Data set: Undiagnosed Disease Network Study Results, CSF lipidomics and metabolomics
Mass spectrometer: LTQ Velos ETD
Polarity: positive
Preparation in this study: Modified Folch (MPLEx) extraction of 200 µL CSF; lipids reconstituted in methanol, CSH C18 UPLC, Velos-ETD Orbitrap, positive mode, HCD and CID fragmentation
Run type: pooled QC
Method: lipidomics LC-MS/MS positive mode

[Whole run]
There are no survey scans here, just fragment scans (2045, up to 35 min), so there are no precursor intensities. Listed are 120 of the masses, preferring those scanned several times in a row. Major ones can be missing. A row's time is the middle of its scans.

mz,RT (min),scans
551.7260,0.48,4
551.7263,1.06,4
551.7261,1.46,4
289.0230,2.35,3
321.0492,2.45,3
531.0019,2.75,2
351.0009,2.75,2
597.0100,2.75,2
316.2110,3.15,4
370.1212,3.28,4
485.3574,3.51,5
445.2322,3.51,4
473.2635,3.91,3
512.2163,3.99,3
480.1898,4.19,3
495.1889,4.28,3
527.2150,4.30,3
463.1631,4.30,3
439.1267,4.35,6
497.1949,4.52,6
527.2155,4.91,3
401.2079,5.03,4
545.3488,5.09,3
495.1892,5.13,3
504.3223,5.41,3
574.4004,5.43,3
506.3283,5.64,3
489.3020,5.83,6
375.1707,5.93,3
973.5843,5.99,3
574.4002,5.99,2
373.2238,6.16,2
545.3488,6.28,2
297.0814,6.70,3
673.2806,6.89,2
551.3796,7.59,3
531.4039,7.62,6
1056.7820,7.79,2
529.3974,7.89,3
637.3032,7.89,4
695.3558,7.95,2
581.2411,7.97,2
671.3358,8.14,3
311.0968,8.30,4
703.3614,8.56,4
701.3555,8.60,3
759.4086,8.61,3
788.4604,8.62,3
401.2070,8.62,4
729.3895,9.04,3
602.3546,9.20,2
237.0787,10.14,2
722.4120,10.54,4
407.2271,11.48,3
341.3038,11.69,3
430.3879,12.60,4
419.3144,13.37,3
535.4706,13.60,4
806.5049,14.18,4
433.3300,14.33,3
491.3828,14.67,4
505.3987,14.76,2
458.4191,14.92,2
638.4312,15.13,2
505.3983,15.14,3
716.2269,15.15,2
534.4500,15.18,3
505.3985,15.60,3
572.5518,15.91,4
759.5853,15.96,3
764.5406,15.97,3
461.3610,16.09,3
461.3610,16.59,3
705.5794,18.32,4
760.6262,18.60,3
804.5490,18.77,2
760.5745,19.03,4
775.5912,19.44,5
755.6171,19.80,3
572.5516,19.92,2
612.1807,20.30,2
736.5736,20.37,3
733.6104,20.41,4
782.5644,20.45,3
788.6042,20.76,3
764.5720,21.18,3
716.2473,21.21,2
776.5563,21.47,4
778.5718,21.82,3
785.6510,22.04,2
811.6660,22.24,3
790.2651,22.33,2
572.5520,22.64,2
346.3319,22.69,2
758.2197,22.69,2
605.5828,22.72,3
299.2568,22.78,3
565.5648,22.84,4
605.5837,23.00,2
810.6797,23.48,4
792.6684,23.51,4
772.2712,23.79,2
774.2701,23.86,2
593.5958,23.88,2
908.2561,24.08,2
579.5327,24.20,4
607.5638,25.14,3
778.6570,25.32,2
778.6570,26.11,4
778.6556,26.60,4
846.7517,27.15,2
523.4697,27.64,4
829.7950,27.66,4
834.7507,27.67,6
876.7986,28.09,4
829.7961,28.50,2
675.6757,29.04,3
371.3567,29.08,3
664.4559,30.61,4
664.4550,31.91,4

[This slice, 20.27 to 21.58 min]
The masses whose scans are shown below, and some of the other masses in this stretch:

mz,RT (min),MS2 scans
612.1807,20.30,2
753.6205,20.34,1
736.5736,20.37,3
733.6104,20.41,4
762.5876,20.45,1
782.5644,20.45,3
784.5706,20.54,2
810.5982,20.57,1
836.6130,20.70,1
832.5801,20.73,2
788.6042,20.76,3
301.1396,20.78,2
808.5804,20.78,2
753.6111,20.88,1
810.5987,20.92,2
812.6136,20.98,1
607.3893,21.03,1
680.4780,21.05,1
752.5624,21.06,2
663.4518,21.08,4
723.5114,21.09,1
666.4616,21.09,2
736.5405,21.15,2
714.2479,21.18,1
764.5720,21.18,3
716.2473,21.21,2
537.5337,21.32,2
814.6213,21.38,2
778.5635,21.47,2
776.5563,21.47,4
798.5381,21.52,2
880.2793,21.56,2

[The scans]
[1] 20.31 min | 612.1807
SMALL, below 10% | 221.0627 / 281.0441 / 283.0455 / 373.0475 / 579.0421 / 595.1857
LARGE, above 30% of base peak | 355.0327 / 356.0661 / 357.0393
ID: Likely siloxane background ion. A better scan would help confirm this. Confidence 0.93.

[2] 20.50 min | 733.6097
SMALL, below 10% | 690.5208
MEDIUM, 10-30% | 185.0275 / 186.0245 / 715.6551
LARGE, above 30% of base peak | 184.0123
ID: Ion formula probably C41H84N2O6P+. What was isolated is the M+2 isotope of that ion. Confidence 0.51.

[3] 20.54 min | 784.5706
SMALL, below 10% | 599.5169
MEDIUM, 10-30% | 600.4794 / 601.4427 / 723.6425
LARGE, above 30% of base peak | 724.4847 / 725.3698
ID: Ion formula probably C42H82NNaO8P+. What was isolated is the M+2 isotope of that ion.

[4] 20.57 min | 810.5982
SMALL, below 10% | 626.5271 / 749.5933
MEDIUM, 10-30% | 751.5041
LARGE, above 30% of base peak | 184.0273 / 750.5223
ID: Ion formula probably C46H85NO8P+. Confidence 0.75. Class: Glycerophospholipids.
Peak formulas, by exact mass: m/z 184.0273 C8H9O3P+•

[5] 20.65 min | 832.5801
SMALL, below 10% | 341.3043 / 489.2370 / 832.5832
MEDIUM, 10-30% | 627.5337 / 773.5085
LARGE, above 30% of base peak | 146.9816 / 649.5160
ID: Tentatively the lipid PC 38:4 (C46H84NO8P, [M+Na]+). Confidence 0.50.
Peak formulas, by exact mass: m/z 832.5832 C46H84NNaO8P+ (precursor); m/z 773.5085 C43H75NaO8P+ (loss of C3H9N); m/z 489.2370 C25H39NaO6P+; m/z 341.3043 C21H41O3+; m/z 146.9816 C2H5NaO4P+

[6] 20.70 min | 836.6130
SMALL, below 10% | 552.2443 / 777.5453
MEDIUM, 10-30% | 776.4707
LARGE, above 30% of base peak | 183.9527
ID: Ion formula probably C48H87NO8P+. A better scan would help confirm this. Some main peaks are unassigned, so the spectrum may be mixed.

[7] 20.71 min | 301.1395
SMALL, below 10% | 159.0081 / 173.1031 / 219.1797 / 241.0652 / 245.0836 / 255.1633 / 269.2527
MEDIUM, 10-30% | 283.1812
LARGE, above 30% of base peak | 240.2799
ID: Ion formula C16H22NaO4+; adduct and structure open. This ion alone may not settle the call.

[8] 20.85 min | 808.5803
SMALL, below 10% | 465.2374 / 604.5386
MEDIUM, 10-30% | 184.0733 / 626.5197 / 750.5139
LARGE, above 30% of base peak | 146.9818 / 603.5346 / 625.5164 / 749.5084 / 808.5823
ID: Ion formula C44H84NNaO8P+; adduct and structure open. Confidence 0.95. Class: Glycerophospholipids.
Peak formulas, by exact mass: m/z 808.5823 C44H84NNaO8P+ (precursor); m/z 749.5084 C41H75NaO8P+ (loss of C3H9N); m/z 603.5346 C39H71O4+; m/z 146.9818 C2H5NaO4P+

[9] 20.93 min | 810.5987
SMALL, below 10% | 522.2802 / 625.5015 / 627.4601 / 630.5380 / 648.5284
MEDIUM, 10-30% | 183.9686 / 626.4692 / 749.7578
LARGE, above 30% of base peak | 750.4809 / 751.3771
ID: Ion formula probably C46H85NO8P+. Some main peaks are unassigned, so the spectrum may be mixed.

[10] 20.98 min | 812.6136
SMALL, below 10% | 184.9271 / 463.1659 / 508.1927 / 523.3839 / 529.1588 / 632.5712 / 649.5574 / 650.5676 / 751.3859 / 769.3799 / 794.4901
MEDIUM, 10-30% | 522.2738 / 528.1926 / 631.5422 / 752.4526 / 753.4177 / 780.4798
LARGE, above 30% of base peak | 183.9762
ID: Ion formula probably C46H87NO8P+. Confidence 0.58.
Peak formulas, by exact mass: m/z 632.5712 C37H79NO4P+

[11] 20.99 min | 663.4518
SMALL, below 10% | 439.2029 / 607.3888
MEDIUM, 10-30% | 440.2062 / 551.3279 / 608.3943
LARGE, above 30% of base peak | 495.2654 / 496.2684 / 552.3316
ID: [M+H]+ of C42H63O4P; best candidate, uncertain: Tris(2,4-di-tert-butylphenyl)phosphate, CC(C)(C)c1ccc(OP(=O)(Oc2ccc(C(C)(C)C)cc2C(C)(C)C)Oc2ccc(C(C)(C)C)cc2C(C)(C)C)c(C(C)(C)C)c1.

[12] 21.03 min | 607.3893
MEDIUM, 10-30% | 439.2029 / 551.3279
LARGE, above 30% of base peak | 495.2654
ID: C38H56O4P+; most likely C38H55O4P as [M+H]+. No structure assigned. Confidence 0.88. Class: Organic phosphoric acids and derivatives.
Structure candidates for C38H55O4P [M+H]+, most likely first: 0.16 CC(C)(C)c1ccc(OP(=O)(Oc2ccc(C(C)(C)C)cc2C(C)(C)C)Oc2ccc(C(C)(C)C)cc2C(C)(C)C)cc1 (in silico); 0.04 (2-tert-butylphenyl) bis(2,4-ditert-butylphenyl) phosphate, CC(C)(C)c1ccc(OP(=O)(Oc2ccccc2C(C)(C)C)Oc2ccc(C(C)(C)C)cc2C(C)(C)C)c(C(C)(C)C)c1; 0.80 other
Peak formulas, by exact mass: m/z 551.3279 C34H48O4P+ (loss of C4H8); m/z 495.2654 C30H40O4P+; m/z 439.2029 C26H32O4P+

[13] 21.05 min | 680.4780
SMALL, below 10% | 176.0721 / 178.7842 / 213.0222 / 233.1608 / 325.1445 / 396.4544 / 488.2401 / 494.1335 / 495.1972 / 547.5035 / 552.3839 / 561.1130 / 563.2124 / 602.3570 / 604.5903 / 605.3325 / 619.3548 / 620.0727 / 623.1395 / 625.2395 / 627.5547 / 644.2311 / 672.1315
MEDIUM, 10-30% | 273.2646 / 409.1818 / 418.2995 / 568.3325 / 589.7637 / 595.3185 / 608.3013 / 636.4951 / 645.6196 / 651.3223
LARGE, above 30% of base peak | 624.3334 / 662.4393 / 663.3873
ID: Ion formula probably C42H67NO4P+. This ion alone may not settle the call.

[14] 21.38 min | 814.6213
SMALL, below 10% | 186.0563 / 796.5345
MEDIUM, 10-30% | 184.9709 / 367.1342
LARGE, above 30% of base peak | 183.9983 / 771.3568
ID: Ion formula probably C46H87NO8P+. What was isolated is the M+2 isotope of that ion.

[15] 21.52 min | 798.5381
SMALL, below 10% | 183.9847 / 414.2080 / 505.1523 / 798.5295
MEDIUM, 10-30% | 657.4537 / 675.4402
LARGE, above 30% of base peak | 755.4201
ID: Ion formula C45H78NNaO7P+; adduct and structure open. A better scan would help confirm this. Some main peaks are unassigned, so the spectrum may be mixed.

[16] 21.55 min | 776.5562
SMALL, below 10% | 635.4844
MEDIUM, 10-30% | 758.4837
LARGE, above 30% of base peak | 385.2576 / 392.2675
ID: Tentatively the lipid PE 40:5 (C45H80NO8P, [M+H-H2O]+). A better scan would help confirm this. Confidence 0.66.

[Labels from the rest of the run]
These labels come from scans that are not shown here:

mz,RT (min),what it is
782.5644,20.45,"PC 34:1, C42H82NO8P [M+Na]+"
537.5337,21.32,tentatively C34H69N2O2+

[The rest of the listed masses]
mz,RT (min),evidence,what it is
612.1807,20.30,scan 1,probably a siloxane background ion
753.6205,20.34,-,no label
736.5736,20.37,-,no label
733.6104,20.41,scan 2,perhaps an isotope peak of C41H84N2O6P+
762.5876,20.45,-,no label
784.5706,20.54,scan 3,perhaps an isotope peak of C42H82NNaO8P+
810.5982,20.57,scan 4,tentatively C46H85NO8P+
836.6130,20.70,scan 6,tentatively C48H87NO8P+ (the spectrum may be mixed)
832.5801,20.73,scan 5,"tentatively PC 38:4, C46H84NO8P [M+Na]+"
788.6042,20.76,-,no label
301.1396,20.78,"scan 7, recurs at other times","probably C16H22NaO4+ (perhaps background, or a peak's tail)"
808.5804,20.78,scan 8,C44H84NNaO8P+
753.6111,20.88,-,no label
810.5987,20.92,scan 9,tentatively C46H85NO8P+ (the spectrum may be mixed)
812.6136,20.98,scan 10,tentatively C46H87NO8P+
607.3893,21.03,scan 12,probably C38H55O4P [M+H]+
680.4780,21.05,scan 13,tentatively C42H67NO4P+
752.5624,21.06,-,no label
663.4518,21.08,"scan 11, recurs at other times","tentatively Tris(2,4-di-tert-butylphenyl)phosphate, C42H63O4P [M+H]+, usually a lab contaminant (perhaps background, or a peak's tail)"
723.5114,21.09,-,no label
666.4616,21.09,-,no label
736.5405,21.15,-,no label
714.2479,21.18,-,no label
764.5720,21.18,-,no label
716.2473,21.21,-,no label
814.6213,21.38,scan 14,perhaps an isotope peak of C46H87NO8P+
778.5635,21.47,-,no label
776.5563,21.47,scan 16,"tentatively PE 40:5, C45H80NO8P [M+H-H2O]+"
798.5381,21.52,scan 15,probably C45H78NNaO7P+ (the spectrum may be mixed)
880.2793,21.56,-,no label